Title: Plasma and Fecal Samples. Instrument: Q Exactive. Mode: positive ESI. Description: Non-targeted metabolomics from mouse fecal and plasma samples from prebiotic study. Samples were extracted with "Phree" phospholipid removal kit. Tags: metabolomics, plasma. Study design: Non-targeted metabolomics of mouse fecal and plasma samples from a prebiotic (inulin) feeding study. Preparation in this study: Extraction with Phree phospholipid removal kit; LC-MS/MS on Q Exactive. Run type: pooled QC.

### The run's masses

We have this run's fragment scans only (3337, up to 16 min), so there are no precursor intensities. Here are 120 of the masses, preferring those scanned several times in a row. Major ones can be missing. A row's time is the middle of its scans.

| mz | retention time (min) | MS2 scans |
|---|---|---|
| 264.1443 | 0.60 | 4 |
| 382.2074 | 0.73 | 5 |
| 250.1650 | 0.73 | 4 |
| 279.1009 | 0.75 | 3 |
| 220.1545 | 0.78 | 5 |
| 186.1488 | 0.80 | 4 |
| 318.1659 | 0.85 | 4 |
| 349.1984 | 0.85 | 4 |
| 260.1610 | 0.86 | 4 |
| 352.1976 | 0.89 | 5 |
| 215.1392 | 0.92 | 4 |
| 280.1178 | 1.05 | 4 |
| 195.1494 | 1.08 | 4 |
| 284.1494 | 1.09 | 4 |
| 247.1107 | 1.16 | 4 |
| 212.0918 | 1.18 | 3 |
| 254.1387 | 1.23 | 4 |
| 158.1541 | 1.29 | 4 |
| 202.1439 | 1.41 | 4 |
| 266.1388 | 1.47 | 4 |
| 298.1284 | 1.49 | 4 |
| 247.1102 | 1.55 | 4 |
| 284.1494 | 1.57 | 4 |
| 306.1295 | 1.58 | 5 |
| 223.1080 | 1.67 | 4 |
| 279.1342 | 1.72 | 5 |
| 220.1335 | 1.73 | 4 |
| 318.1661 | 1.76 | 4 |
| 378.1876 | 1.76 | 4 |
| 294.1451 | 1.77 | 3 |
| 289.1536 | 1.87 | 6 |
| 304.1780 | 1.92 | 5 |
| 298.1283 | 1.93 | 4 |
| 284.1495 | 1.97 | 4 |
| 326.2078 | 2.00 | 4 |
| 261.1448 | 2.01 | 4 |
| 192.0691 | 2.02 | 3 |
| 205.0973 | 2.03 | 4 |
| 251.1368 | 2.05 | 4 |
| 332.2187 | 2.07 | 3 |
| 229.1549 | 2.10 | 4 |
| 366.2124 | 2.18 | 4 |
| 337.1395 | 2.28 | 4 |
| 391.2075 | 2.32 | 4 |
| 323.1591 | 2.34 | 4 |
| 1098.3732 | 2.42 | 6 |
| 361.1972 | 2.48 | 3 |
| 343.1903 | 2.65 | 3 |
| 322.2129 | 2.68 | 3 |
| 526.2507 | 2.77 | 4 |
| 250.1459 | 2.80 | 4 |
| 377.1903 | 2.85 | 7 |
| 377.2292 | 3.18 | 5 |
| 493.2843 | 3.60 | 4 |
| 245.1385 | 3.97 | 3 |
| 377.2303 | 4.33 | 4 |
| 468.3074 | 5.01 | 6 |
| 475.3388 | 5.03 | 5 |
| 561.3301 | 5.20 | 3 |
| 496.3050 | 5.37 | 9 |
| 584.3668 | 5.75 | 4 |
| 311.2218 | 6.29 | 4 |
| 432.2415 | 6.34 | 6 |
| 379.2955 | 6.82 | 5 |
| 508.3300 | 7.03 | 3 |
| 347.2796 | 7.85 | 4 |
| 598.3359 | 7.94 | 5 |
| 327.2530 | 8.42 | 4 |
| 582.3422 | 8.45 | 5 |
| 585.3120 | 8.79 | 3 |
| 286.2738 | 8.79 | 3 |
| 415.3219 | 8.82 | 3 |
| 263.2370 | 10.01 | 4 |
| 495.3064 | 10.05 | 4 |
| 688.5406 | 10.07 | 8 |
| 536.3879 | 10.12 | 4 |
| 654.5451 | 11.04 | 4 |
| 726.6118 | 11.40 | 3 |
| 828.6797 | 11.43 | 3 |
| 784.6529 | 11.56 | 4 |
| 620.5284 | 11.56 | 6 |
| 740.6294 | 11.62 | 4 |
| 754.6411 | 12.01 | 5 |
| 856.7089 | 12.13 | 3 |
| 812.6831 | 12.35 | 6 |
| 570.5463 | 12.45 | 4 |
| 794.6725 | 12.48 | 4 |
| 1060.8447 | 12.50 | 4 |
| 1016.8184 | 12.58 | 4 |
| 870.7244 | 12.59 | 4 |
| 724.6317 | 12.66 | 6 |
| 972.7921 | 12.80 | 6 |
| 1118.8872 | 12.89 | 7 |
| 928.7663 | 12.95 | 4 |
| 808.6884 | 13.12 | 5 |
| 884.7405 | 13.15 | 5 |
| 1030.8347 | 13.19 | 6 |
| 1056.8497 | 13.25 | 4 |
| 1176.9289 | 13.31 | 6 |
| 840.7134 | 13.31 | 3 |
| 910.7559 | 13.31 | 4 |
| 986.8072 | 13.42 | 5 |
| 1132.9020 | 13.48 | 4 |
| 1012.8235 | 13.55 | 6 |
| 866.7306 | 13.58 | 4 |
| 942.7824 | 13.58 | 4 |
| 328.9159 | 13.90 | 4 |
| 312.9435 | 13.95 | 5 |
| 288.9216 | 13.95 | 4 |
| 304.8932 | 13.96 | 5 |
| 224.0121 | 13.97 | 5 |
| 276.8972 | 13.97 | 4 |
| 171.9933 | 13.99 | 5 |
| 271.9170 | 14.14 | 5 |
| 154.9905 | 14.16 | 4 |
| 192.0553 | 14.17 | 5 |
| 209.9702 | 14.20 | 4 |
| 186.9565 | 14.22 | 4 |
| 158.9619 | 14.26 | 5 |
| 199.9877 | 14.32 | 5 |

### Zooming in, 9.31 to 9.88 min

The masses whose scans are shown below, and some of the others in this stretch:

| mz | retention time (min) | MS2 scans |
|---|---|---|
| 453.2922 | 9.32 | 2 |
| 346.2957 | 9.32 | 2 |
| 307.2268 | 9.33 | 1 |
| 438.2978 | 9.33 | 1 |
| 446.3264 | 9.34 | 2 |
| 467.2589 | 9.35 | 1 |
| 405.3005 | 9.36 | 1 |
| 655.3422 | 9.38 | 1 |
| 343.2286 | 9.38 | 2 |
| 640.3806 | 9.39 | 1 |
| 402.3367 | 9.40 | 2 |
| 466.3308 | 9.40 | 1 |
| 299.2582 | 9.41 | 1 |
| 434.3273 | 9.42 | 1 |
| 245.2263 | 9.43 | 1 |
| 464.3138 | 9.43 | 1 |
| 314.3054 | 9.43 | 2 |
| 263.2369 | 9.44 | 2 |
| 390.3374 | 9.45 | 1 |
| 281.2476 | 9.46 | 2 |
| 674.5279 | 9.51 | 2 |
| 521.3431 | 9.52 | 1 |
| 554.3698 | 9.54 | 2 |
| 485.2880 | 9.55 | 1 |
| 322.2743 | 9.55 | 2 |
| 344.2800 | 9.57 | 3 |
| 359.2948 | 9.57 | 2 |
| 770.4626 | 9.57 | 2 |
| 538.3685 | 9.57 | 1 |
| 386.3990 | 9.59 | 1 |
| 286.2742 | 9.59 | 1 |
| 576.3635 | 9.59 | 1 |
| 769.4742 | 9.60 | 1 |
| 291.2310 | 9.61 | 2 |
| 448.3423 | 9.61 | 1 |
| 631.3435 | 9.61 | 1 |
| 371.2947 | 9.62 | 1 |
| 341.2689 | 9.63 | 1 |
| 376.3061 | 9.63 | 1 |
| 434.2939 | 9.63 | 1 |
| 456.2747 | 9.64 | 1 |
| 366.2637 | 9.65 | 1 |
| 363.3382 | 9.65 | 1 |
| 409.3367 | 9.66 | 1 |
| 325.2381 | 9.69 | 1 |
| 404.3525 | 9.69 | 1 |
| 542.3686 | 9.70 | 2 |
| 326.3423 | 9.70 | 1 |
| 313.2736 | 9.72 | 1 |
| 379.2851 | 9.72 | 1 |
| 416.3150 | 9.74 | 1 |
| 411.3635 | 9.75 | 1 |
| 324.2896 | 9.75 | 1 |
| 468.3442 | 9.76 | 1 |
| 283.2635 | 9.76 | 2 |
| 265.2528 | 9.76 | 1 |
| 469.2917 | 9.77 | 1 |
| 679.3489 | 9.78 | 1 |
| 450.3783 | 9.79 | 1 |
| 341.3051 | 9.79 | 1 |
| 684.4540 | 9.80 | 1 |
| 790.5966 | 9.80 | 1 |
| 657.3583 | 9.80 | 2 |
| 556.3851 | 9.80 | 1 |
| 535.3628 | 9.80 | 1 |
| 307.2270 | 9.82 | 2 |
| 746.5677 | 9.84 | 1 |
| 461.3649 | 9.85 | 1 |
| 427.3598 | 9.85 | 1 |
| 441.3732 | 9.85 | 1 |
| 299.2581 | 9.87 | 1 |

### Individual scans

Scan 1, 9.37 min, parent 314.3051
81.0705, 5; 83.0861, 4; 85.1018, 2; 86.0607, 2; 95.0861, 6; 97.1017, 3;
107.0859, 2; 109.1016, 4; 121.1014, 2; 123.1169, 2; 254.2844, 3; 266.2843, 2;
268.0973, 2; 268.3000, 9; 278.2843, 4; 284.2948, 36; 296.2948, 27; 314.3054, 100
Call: Ion formula C19H40NO2+; adduct and structure open.
Assigned peaks: 81.0705: C6H9+ | 83.0861: C6H11+ | 85.1018: C6H13+ | 86.0607: C4H8NO+ | 95.0861: C7H11+ | 97.1017: C7H13+ | 107.0859: C8H11+ | 109.1016: C8H13+ | 121.1014: C9H13+ | 123.1169: C9H15+ | 254.2844: C17H36N+ (loss of C2H4O2) | 266.2843: C18H36N+ (loss of CH4O2) | 268.3000: C18H38N+ (loss of CH2O2) | 278.2843: C19H36N+ (loss of 2 H2O) | 284.2948: C18H38NO+ (loss of CH2O) | 296.2948: C19H38NO+ (loss of H2O) | 314.3054: C19H40NO2+ (precursor)
Ranked candidates for C19H39NO2 [M+H]+: 2-amino-1-hydroxynonadecan-3-one, CCCCCCCCCCCCCCCCC(=O)C(N)CO, p=21% | something else, p=79%

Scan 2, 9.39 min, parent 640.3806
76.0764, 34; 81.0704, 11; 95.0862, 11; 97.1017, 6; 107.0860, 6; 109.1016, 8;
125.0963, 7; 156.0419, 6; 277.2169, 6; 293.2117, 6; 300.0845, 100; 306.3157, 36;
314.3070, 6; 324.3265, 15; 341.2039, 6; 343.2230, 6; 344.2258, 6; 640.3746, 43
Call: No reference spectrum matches. Ranked ion formulas (unconfirmed): C32H54N3O10+, score 0.41. Fragments with one fitting formula: 125.0963 C8H13O+, 109.1016 C8H13+, 107.0860 C8H11+, 97.1017 C7H13+, 95.0862 C7H11+, 81.0704 C6H9+, 76.0764 C3H10NO+.

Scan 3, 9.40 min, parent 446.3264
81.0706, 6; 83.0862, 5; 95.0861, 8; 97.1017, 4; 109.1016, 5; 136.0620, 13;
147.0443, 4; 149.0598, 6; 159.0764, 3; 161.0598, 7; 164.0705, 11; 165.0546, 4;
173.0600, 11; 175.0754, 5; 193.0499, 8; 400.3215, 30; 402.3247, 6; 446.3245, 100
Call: Ion formula C27H44NO4+; adduct and structure open.
Assigned peaks: 81.0706: C6H9+ | 83.0862: C6H11+ | 95.0861: C7H11+ | 97.1017: C7H13+ | 109.1016: C8H13+ | 147.0443: C9H7O2+ | 149.0598: C9H9O2+ | 161.0598: C10H9O2+ | 164.0705: C9H10NO2+ | 165.0546: C9H9O3+ | 173.0600: C11H9O2+ | 175.0754: C11H11O2+ | 193.0499: C10H9O4+ | 400.3215: C26H42NO2+ (loss of CH2O2) | 446.3245: C27H44NO4+ (precursor)

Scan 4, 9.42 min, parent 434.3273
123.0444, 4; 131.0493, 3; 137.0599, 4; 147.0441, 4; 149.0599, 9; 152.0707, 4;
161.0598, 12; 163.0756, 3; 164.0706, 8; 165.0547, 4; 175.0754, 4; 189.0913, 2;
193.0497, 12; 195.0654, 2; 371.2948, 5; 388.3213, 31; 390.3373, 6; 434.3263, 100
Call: Ion formula C26H44NO4+; adduct and structure open.
Assigned peaks: 123.0444: C7H7O2+ | 131.0493: C9H7O+ | 137.0599: C8H9O2+ | 147.0441: C9H7O2+ | 149.0599: C9H9O2+ | 152.0707: C8H10NO2+ | 161.0598: C10H9O2+ | 163.0756: C10H11O2+ | 164.0706: C9H10NO2+ | 165.0547: C9H9O3+ | 175.0754: C11H11O2+ | 189.0913: C12H13O2+ | 193.0497: C10H9O4+ | 195.0654: C10H11O4+ | 371.2948: C25H39O2+ (loss of CH5NO2) | 388.3213: C25H42NO2+ (loss of CH2O2) | 390.3373: C25H44NO2+ (loss of CO2) | 434.3263: C26H44NO4+ (precursor)

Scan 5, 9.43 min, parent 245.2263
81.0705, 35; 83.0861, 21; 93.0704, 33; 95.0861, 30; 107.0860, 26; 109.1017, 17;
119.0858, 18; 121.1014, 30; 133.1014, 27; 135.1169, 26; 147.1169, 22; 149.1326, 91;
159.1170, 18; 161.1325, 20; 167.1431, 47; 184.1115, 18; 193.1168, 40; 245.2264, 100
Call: Ion formula C18H29+; adduct and structure open.
Assigned peaks: 81.0705: C6H9+ | 83.0861: C6H11+ | 93.0704: C7H9+ | 95.0861: C7H11+ | 107.0860: C8H11+ | 109.1017: C8H13+ | 119.0858: C9H11+ | 121.1014: C9H13+ | 133.1014: C10H13+ | 135.1169: C10H15+ | 147.1169: C11H15+ (loss of C7H14) | 149.1326: C11H17+ (loss of C7H12) | 159.1170: C12H15+ (loss of C6H14) | 161.1325: C12H17+ (loss of C6H12) | 245.2264: C18H29+ (precursor)
Ranked candidates for C18H30O [M+H-H2O]+: octadeca-7,9,12,15-tetraen-6-ol, CCC=CCC=CCC=CC=CC(O)CCCCC, p=21% | octadeca-3,6,10,12-tetraen-9-ol, CCC=CCC=CCC(O)C=CC=CCCCCC, p=17% | octadeca-4,6,9,12-tetraen-3-ol, CCCCCC=CCC=CCC=CC=CC(O)CC, p=6% | octadeca-3,5,9,12-tetraen-7-ol, CCC=CC=CC(O)CC=CCC=CCCCCC, p=4% | something else, p=52%

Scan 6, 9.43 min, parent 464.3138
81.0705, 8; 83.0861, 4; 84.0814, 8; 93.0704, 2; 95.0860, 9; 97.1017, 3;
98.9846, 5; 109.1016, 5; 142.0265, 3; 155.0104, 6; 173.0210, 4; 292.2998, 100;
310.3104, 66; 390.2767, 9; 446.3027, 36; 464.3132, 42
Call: Ion C23H47NO6P+, likely [M+H]+ of C23H46NO6P; structure open.
Assigned peaks: 81.0705: C6H9+ | 84.0814: C5H10N+ | 95.0860: C7H11+ | 98.9846: H4O4P+ | 109.1016: C8H13+ | 155.0104: C3H8O5P+ | 173.0210: C3H10O6P+ | 292.2998: C20H38N+ | 310.3104: C20H40NO+ | 390.2767: C20H41NO4P+ (loss of C3H6O2) | 446.3027: C23H45NO5P+ (loss of H2O) | 464.3132: C23H47NO6P+ (precursor)
Ranked candidates for C23H46NO6P [M+H]+: CCCCCC=CCC=CCCCCCCCCNCCOP(=O)(O)OCC(O)CO (in silico), p=13% | something else, p=87%

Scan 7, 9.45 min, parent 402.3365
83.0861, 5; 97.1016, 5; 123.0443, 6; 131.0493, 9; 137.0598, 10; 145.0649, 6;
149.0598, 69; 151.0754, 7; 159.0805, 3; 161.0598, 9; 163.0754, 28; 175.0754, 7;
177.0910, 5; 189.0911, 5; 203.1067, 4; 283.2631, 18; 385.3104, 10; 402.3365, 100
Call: Ion formula C26H44NO2+; adduct and structure open.
Assigned peaks: 83.0861: C6H11+ | 97.1016: C7H13+ | 123.0443: C7H7O2+ | 131.0493: C9H7O+ | 137.0598: C8H9O2+ | 145.0649: C10H9O+ | 149.0598: C9H9O2+ | 151.0754: C9H11O2+ | 159.0805: C11H11O+ | 161.0598: C10H9O2+ | 163.0754: C10H11O2+ | 175.0754: C11H11O2+ | 177.0910: C11H13O2+ | 189.0911: C12H13O2+ | 203.1067: C13H15O2+ | 283.2631: C18H35O2+ | 385.3104: C26H41O2+ (loss of NH3) | 402.3365: C26H44NO2+ (precursor)

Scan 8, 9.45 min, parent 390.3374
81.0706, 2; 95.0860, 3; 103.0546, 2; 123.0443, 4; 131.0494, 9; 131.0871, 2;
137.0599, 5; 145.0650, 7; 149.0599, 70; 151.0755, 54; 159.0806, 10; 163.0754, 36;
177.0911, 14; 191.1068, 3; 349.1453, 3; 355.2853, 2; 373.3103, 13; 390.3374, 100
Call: Ion formula C25H44NO2+; adduct and structure open. Class: Carboxylic acids and derivatives.
Assigned peaks: 123.0443: C7H7O2+ | 131.0494: C9H7O+ | 137.0599: C8H9O2+ | 145.0650: C10H9O+ | 149.0599: C9H9O2+ | 151.0755: C9H11O2+ | 159.0806: C11H11O+ | 163.0754: C10H11O2+ | 177.0911: C11H13O2+ | 373.3103: C25H41O2+ (loss of NH3) | 390.3374: C25H44NO2+ (precursor)

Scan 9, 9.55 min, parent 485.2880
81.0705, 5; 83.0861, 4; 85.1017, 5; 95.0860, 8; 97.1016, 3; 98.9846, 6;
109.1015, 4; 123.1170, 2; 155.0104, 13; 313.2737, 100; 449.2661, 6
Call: C22H45O9P, [M+H]+: LPG 16:0 or an isomer (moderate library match). The spectrum gives chain length, not branching or attachment site. Class: lysophosphatidylglycerol.
Assigned peaks: 109.1015: C8H13+ | 155.0104: C3H8O5P+ | 313.2737: C19H37O3+ | 449.2661: C22H42O7P+ (loss of 2 H2O)

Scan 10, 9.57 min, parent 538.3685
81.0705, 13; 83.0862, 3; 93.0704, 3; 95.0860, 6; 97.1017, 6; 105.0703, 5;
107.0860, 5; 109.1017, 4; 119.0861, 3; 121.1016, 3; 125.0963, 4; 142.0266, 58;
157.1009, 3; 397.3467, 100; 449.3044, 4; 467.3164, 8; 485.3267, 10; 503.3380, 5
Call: Level 4: C30H52NO5P | [M+H]+.
Assigned peaks: 81.0705: C6H9+ | 95.0860: C7H11+ | 97.1017: C7H13+ | 105.0703: C8H9+ | 107.0860: C8H11+ | 125.0963: C8H13O+ | 142.0266: C2H9NO4P+ | 397.3467: C28H45O+

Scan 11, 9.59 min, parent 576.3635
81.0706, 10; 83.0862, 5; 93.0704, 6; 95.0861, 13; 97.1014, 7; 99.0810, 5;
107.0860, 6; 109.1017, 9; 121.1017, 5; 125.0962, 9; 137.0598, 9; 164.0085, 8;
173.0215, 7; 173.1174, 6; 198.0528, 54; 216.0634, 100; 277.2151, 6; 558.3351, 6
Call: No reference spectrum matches. Ranked ion formulas (unconfirmed): C27H56NNaO8P+, score 0.17. Fragments with one fitting formula: 173.1174 C9H17O3+, 125.0962 C8H13O+, 121.1017 C9H13+, 109.1017 C8H13+, 107.0860 C8H11+, 99.0810 C6H11O+, 97.1014 C7H13+, 95.0861 C7H11+, 93.0704 C7H9+, 81.0706 C6H9+.

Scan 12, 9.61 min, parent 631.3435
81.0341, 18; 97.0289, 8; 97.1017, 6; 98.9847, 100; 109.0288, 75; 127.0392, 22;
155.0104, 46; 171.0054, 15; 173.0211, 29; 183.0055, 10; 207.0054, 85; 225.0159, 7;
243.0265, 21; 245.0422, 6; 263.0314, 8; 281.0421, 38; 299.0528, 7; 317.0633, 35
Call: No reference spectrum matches. Ranked ion formulas (unconfirmed): C28H56O13P+, score 0.35; C33H52NaO10+, score 0.14. Fragments with one fitting formula: 127.0392 C6H7O3+, 109.0288 C6H5O2+, 97.1017 C7H13+, 97.0289 C5H5O2+, 81.0341 C5H5O+.

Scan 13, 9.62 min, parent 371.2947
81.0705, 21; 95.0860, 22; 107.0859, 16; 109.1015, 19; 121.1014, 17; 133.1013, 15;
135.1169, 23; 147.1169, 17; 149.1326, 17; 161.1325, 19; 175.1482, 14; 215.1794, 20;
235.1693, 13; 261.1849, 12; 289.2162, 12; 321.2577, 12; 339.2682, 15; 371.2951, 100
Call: Likely Methyl Deoxycholate, COC(=O)CCC(C)C1CCC2C3CCC4CC(O)CCC4(C)C3CC(O)C12C or a close isomer (C25H42O4, [M+H-2H2O]+). Class: Steroids and steroid derivatives.
Assigned peaks: 81.0705: C6H9+ | 95.0860: C7H11+ | 107.0859: C8H11+ | 109.1015: C8H13+ | 121.1014: C9H13+ | 133.1013: C10H13+ | 135.1169: C10H15+ | 147.1169: C11H15+ | 149.1326: C11H17+ | 161.1325: C12H17+ | 175.1482: C13H19+ | 215.1794: C16H23+ | 235.1693: C15H23O2+ | 261.1849: C17H25O2+ | 289.2162: C19H29O2+ (loss of C6H10) | 321.2577: C24H33+ | 339.2682: C24H35O+ (loss of CH4O) | 371.2951: C25H39O2+ (precursor)
Ranked candidates: Methyl Deoxycholate, COC(=O)CCC(C)C1CCC2C3CCC4CC(O)CCC4(C)C3CC(O)C12C as [M+H-2H2O]+, p=36% | COC(=O)CCC(C)C1CCC2C3C(O)CC4CC(O)CCC4(C)C3CCC12C as [M+H-2H2O]+, p=6% | COC(=O)CCC(C)C1CCC2C3CCC4C=CCCC4(C)C3CC(O)C12C as [M+H-H2O]+, p=5% | COC(=O)CCC(C)C1CCC2C3CCC4CC(O)CCC4(C)C3C(O)CC12C as [M+H-2H2O]+, p=5% | CC(CCC(=O)O)C1(C)CCC2C3C(O)CC4CC(O)CCC4(C)C3CCC21C as [M+H-2H2O]+, p=3% | something else, p=45%

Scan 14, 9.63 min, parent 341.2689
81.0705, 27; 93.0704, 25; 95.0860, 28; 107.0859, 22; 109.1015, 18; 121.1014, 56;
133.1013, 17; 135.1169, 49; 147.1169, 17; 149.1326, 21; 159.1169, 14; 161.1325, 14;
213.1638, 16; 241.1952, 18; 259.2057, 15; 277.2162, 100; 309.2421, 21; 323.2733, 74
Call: Ion C20H37O4+, likely [M+H]+ of C20H36O4; structure open. This scan alone may not settle the call.
Assigned peaks: 81.0705: C6H9+ | 93.0704: C7H9+ | 95.0860: C7H11+ | 107.0859: C8H11+ | 109.1015: C8H13+ | 121.1014: C9H13+ | 133.1013: C10H13+ | 135.1169: C10H15+ | 147.1169: C11H15+ | 149.1326: C11H17+ | 159.1169: C12H15+ | 161.1325: C12H17+ | 241.1952: C18H25+ | 259.2057: C18H27O+ | 277.2162: C18H29O2+ | 309.2421: C19H33O3+ (loss of CH4O)
Ranked candidates for C20H36O4 [M+H]+: dimethyl (E)-octadec-9-enedioate, COC(=O)CCCCCCCC=CCCCCCCCC(=O)OC, p=38% | something else, p=62%

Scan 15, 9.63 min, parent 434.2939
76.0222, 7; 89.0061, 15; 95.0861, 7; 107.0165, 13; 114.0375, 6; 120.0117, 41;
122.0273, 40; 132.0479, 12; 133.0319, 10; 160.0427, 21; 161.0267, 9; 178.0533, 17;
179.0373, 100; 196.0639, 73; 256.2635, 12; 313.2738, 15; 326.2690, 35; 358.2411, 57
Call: [M+H]+ of C22H43NO5S; a weak lead is CCCCCCCCCCCCCCCC(=O)NC(CSCC(O)CO)C(=O)O or something close to it. Class: Carboxylic acids and derivatives.
Assigned peaks: 76.0222: C2H6NS+ | 89.0061: C3H5OS+ | 95.0861: C7H11+ | 107.0165: C3H7O2S+ | 114.0375: C5H8NS+ | 120.0117: C3H6NO2S+ | 122.0273: C3H8NO2S+ | 132.0479: C5H10NOS+ | 133.0319: C5H9O2S+ | 160.0427: C6H10NO2S+ | 161.0267: C6H9O3S+ | 178.0533: C6H12NO3S+ | 179.0373: C6H11O4S+ | 196.0639: C6H14NO4S+ | 256.2635: C16H34NO+ | 313.2738: C19H37O3+ | 326.2690: C19H36NO3+ | 358.2411: C19H36NO3S+ (loss of C3H8O2)

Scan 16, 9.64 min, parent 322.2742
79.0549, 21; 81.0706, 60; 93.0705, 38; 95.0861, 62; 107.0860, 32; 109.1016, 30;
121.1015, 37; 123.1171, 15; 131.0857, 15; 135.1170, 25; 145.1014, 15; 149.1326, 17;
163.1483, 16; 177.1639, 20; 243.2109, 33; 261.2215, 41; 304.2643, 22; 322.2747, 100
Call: Tentatively the lipid NAE 18:3 (C20H35NO2, [M+H]+).
Assigned peaks: 79.0549: C6H7+ | 81.0706: C6H9+ | 93.0705: C7H9+ | 95.0861: C7H11+ | 107.0860: C8H11+ | 109.1016: C8H13+ | 121.1015: C9H13+ | 123.1171: C9H15+ | 131.0857: C10H11+ | 135.1170: C10H15+ | 145.1014: C11H13+ | 149.1326: C11H17+ | 163.1483: C12H19+ | 177.1639: C13H21+ | 243.2109: C18H27+ | 261.2215: C18H29O+ (loss of C2H7NO) | 304.2643: C20H34NO+ (loss of H2O) | 322.2747: C20H36NO2+ (precursor)

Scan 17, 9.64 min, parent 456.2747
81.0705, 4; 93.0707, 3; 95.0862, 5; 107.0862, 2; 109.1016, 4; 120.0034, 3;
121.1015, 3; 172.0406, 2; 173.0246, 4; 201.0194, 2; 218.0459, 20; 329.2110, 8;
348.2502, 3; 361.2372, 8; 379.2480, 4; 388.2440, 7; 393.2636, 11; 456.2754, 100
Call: Elutes with scan 15, and together they fit one molecule, C22H43NO5S, as [M+H]+ there and [M+Na]+ here. The ion is then C22H43NNaO5S+.
Assigned peaks: 81.0705: C6H9+ | 93.0707: C7H9+ | 95.0862: C7H11+ | 107.0862: C8H11+ | 109.1016: C8H13+ | 120.0034: C7H4S+• | 121.1015: C9H13+ | 172.0406: C5H11NNaO2S+ | 173.0246: C5H10NaO3S+ | 329.2110: C16H34NaO3S+ | 348.2502: C19H35NNaO3+ | 456.2754: C22H43NNaO5S+ (precursor)
Ranked candidates for C22H43NO5S [M+Na]+: CCCCCCCCCCCCCCCC(=O)NC(CSCC(O)CO)C(=O)O, p=22% | something else, p=78%

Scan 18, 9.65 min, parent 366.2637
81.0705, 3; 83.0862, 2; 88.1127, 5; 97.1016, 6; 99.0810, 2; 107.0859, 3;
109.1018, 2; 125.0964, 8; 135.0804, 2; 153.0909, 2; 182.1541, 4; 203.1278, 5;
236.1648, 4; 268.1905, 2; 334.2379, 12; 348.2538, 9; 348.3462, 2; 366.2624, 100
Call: Ion formula C21H36NO4+; adduct and structure open.
Assigned peaks: 81.0705: C6H9+ | 83.0862: C6H11+ | 88.1127: C5H14N+ | 97.1016: C7H13+ | 99.0810: C6H11O+ | 107.0859: C8H11+ | 109.1018: C8H13+ | 125.0964: C8H13O+ | 135.0804: C9H11O+ | 153.0909: C9H13O2+ | 182.1541: C11H20NO+ | 203.1278: C10H19O4+ | 236.1648: C14H22NO2+ | 268.1905: C15H26NO3+ (loss of C6H10O) | 334.2379: C20H32NO3+ (loss of CH4O) | 348.2538: C21H34NO3+ (loss of H2O) | 366.2624: C21H36NO4+ (precursor)

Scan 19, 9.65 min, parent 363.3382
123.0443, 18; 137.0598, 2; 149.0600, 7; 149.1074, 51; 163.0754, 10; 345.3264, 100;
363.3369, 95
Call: Ion formula probably C23H43N2O+.
Assigned peaks: 149.1074: C9H13N2+ | 345.3264: C23H41N2+ (loss of H2O) | 363.3369: C23H43N2O+ (precursor)

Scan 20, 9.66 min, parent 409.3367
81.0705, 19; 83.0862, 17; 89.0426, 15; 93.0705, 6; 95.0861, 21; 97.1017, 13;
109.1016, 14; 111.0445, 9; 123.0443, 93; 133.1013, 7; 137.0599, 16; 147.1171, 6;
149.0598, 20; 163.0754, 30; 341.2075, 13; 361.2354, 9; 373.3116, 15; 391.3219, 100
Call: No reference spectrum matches. Formula: undetermined. Fragments with one fitting formula: 147.1171 C11H15+, 133.1013 C10H13+, 123.0443 C7H7O2+, 111.0445 C6H7O2+, 109.1016 C8H13+, 97.1017 C7H13+, 95.0861 C7H11+, 93.0705 C7H9+, 83.0862 C6H11+, 81.0705 C6H9+.

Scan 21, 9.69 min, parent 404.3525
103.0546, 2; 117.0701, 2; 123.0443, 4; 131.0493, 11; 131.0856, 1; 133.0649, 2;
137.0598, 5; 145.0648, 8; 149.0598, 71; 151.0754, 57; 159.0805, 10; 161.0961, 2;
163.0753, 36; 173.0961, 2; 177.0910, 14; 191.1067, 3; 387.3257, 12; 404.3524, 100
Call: Ion formula C26H46NO2+; adduct and structure open.
Assigned peaks: 123.0443: C7H7O2+ | 131.0493: C9H7O+ | 137.0598: C8H9O2+ | 145.0648: C10H9O+ | 149.0598: C9H9O2+ | 151.0754: C9H11O2+ | 159.0805: C11H11O+ | 163.0753: C10H11O2+ | 177.0910: C11H13O2+ | 191.1067: C12H15O2+ | 387.3257: C26H43O2+ (loss of NH3) | 404.3524: C26H46NO2+ (precursor)

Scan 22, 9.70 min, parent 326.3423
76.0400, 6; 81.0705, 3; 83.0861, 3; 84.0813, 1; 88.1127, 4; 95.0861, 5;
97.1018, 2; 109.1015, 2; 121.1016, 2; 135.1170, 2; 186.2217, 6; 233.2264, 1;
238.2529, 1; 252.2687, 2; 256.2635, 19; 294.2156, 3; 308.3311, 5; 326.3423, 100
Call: Ion C21H44NO+, likely [M+H]+ of C21H43NO; structure open.
Assigned peaks: 81.0705: C6H9+ | 83.0861: C6H11+ | 84.0813: C5H10N+ | 88.1127: C5H14N+ | 95.0861: C7H11+ | 97.1018: C7H13+ | 109.1015: C8H13+ | 121.1016: C9H13+ | 135.1170: C10H15+ | 186.2217: C12H28N+ | 238.2529: C16H32N+ (loss of C5H12O) | 252.2687: C17H34N+ (loss of C4H10O) | 256.2635: C16H34NO+ (loss of C5H10) | 308.3311: C21H42N+ (loss of H2O) | 326.3423: C21H44NO+ (precursor)

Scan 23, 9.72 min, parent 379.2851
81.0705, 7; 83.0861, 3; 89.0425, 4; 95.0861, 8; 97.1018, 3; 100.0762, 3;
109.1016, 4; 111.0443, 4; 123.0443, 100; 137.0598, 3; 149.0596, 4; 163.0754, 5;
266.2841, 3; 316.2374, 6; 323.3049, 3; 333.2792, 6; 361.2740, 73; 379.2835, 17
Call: Ion formula C23H39O4+; adduct and structure open.
Assigned peaks: 81.0705: C6H9+ | 95.0861: C7H11+ | 109.1016: C8H13+ | 111.0443: C6H7O2+ | 123.0443: C7H7O2+ | 149.0596: C9H9O2+ | 163.0754: C10H11O2+ | 333.2792: C22H37O2+ (loss of CH2O2) | 361.2740: C23H37O3+ (loss of H2O) | 379.2835: C23H39O4+ (precursor)

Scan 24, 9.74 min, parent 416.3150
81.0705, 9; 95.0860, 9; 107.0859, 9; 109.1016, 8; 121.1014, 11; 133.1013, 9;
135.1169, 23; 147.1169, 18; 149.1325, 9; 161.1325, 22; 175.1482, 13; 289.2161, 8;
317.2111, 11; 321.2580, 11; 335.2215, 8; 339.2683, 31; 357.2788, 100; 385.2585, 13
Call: Ion formula C26H42NO3+; adduct and structure open.
Assigned peaks: 81.0705: C6H9+ | 95.0860: C7H11+ | 107.0859: C8H11+ | 109.1016: C8H13+ | 121.1014: C9H13+ | 133.1013: C10H13+ | 135.1169: C10H15+ | 147.1169: C11H15+ | 149.1325: C11H17+ | 161.1325: C12H17+ | 175.1482: C13H19+ | 289.2161: C19H29O2+ | 317.2111: C20H29O3+ (loss of C6H13N) | 321.2580: C24H33+ | 339.2683: C24H35O+ (loss of C2H7NO2) | 357.2788: C24H37O2+ (loss of C2H5NO)

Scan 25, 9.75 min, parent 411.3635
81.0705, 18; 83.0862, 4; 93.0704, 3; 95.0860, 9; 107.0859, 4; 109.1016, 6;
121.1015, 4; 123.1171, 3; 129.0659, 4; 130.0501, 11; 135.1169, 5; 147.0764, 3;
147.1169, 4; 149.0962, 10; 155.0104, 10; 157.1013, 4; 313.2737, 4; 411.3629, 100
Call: Ion formula C29H47O+; adduct and structure open.
Assigned peaks: 81.0705: C6H9+ | 83.0862: C6H11+ | 93.0704: C7H9+ | 95.0860: C7H11+ | 107.0859: C8H11+ | 109.1016: C8H13+ | 121.1015: C9H13+ | 123.1171: C9H15+ | 135.1169: C10H15+ | 147.1169: C11H15+ | 149.0962: C10H13O+ | 157.1013: C12H13+ | 411.3629: C29H47O+ (precursor)

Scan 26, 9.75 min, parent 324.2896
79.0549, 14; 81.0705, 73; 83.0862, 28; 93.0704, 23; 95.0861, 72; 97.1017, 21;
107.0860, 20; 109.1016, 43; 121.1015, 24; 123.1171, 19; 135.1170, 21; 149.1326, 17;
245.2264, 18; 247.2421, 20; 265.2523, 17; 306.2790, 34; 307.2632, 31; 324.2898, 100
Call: Ion formula C20H38NO2+; adduct and structure open.
Assigned peaks: 79.0549: C6H7+ | 81.0705: C6H9+ | 83.0862: C6H11+ | 93.0704: C7H9+ | 95.0861: C7H11+ | 97.1017: C7H13+ | 107.0860: C8H11+ | 109.1016: C8H13+ | 121.1015: C9H13+ | 123.1171: C9H15+ | 135.1170: C10H15+ | 149.1326: C11H17+ | 245.2264: C18H29+ | 247.2421: C18H31+ (loss of C2H7NO2) | 265.2523: C18H33O+ (loss of C2H5NO) | 306.2790: C20H36NO+ (loss of H2O) | 307.2632: C20H35O2+ (loss of NH3) | 324.2898: C20H38NO2+ (precursor)

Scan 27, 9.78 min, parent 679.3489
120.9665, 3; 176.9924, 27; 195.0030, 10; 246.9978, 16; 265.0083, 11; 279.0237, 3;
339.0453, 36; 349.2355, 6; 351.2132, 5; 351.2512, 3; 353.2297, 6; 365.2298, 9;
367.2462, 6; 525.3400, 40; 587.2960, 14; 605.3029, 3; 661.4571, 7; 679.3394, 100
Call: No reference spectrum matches. Formula: undetermined.

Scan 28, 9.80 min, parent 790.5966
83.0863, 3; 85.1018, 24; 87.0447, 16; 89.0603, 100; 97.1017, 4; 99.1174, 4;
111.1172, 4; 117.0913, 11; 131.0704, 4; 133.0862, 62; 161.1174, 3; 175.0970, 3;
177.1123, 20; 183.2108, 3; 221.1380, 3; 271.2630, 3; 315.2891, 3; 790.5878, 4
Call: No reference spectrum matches. Formula: undetermined. Fragments with one fitting formula: 133.0862 C6H13O3+, 117.0913 C6H13O2+, 89.0603 C4H9O2+, 87.0447 C4H7O2+, 85.1018 C6H13+.

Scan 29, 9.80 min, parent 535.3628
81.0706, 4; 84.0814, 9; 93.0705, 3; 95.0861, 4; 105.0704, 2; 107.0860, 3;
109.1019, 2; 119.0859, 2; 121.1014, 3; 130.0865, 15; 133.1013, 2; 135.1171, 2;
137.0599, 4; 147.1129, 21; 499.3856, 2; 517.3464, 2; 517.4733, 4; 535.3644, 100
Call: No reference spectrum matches. Formula: undetermined. Neutral losses: HCl to 499.3856. Fragments with one fitting formula: 147.1129 C6H15N2O2+, 135.1171 C10H15+, 133.1013 C10H13+, 130.0865 C6H12NO2+, 121.1014 C9H13+, 119.0859 C9H11+, 109.1019 C8H13+, 107.0860 C8H11+, 105.0704 C8H9+, 95.0861 C7H11+, 93.0705 C7H9+, 84.0814 C5H10N+, 81.0706 C6H9+.

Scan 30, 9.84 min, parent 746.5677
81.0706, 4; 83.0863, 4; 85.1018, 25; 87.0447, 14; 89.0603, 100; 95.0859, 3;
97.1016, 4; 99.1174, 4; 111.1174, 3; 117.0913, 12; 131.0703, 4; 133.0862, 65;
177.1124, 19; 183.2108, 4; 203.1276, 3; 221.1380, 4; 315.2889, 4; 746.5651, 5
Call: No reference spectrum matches. Formula: undetermined. Fragments with one fitting formula: 133.0862 C6H13O3+, 117.0913 C6H13O2+, 89.0603 C4H9O2+, 87.0447 C4H7O2+, 85.1018 C6H13+.

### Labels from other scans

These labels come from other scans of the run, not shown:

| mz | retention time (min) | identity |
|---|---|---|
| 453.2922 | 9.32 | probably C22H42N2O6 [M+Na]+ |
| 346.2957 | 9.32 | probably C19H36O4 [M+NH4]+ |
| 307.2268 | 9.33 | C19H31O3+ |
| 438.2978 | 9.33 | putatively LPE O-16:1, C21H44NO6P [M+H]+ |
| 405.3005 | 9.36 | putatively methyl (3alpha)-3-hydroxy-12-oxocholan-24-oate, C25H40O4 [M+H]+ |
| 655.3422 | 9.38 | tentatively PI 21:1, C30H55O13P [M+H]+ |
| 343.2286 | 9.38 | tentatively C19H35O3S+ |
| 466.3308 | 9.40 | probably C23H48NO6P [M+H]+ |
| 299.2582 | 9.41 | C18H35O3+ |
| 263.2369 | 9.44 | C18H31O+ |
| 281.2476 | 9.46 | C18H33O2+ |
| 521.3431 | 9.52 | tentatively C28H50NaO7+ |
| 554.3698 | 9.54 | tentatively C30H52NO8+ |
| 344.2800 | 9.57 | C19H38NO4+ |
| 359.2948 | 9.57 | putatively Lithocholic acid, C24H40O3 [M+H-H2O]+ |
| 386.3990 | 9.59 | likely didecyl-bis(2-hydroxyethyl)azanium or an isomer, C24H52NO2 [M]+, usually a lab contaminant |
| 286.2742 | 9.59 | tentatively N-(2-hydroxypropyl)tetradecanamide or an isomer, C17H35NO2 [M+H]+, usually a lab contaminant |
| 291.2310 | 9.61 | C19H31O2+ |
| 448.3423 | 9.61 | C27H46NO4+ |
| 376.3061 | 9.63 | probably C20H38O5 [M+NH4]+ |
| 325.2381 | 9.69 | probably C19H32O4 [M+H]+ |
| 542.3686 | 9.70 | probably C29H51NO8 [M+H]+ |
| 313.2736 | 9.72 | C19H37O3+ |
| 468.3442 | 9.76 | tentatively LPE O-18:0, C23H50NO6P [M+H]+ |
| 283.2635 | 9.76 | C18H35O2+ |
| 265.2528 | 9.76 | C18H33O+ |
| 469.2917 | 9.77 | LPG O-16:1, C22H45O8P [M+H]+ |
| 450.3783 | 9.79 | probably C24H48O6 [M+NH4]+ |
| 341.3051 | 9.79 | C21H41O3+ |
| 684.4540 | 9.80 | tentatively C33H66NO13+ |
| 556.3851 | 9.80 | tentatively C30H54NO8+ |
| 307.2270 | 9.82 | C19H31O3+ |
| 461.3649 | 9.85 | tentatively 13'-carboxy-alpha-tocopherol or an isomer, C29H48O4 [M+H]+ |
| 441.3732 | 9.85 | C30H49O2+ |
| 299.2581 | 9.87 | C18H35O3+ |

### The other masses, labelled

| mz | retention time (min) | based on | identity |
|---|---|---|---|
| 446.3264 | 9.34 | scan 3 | C27H44NO4+ |
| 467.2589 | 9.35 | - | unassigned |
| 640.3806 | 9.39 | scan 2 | unassigned |
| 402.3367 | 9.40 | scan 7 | C26H44NO2+ |
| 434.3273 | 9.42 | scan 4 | C26H44NO4+ |
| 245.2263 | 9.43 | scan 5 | C18H29+ |
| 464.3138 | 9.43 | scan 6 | probably C23H46NO6P [M+H]+ |
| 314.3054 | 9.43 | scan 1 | C19H40NO2+ |
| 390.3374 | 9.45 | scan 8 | C25H44NO2+ |
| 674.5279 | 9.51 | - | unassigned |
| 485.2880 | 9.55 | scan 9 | tentatively LPG 16:0 or an isomer, C22H45O9P [M+H]+ |
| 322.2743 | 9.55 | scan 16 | tentatively NAE 18:3, C20H35NO2 [M+H]+ |
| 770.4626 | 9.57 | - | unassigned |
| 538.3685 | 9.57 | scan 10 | probably C30H52NO5P [M+H]+ |
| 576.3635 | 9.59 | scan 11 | unassigned |
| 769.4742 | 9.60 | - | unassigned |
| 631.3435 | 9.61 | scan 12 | unassigned |
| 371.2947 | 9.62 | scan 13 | likely Methyl Deoxycholate or an isomer, C25H42O4 [M+H-2H2O]+ |
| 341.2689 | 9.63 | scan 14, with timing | probably [M+H-H2O]+ of the molecule that gives 376.3061 (C20H38O5) |
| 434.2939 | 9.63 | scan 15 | tentatively CCCCCCCCCCCCCCCC(=O)NC(CSCC(O)CO)C(=O)O or an isomer, C22H43NO5S [M+H]+ |
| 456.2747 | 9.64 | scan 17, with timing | probably [M+Na]+ of the molecule that gives 434.2939 (tentatively CCCCCCCCCCCCCCCC(=O)NC(CSCC(O)CO)C(=O)O or an isomer) |
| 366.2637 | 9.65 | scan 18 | C21H36NO4+ |
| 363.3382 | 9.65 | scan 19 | tentatively C23H43N2O+ |
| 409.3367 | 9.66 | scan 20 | unassigned |
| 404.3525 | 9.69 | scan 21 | C26H46NO2+ |
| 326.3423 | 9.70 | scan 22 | probably C21H43NO [M+H]+ |
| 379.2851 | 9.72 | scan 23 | C23H39O4+ |
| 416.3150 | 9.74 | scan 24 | C26H42NO3+ |
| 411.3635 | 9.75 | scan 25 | C29H47O+ |
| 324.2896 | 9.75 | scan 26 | C20H38NO2+ |
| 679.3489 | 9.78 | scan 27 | unassigned |
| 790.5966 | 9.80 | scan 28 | unassigned |
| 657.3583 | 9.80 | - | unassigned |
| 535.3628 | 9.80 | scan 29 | unassigned |
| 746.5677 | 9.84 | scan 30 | unassigned |
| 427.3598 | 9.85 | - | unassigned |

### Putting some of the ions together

- At 9.63 min, 2 masses probably come from one molecule, C20H38O5: 376.3061 [M+NH4]+ and 341.2689 [M+H-H2O]+.
- At 9.63 min, 2 masses probably come from one molecule, tentatively CCCCCCCCCCCCCCCC(=O)NC(CSCC(O)CO)C(=O)O or an isomer (C22H43NO5S): 434.2939 [M+H]+ and 456.2747 [M+Na]+.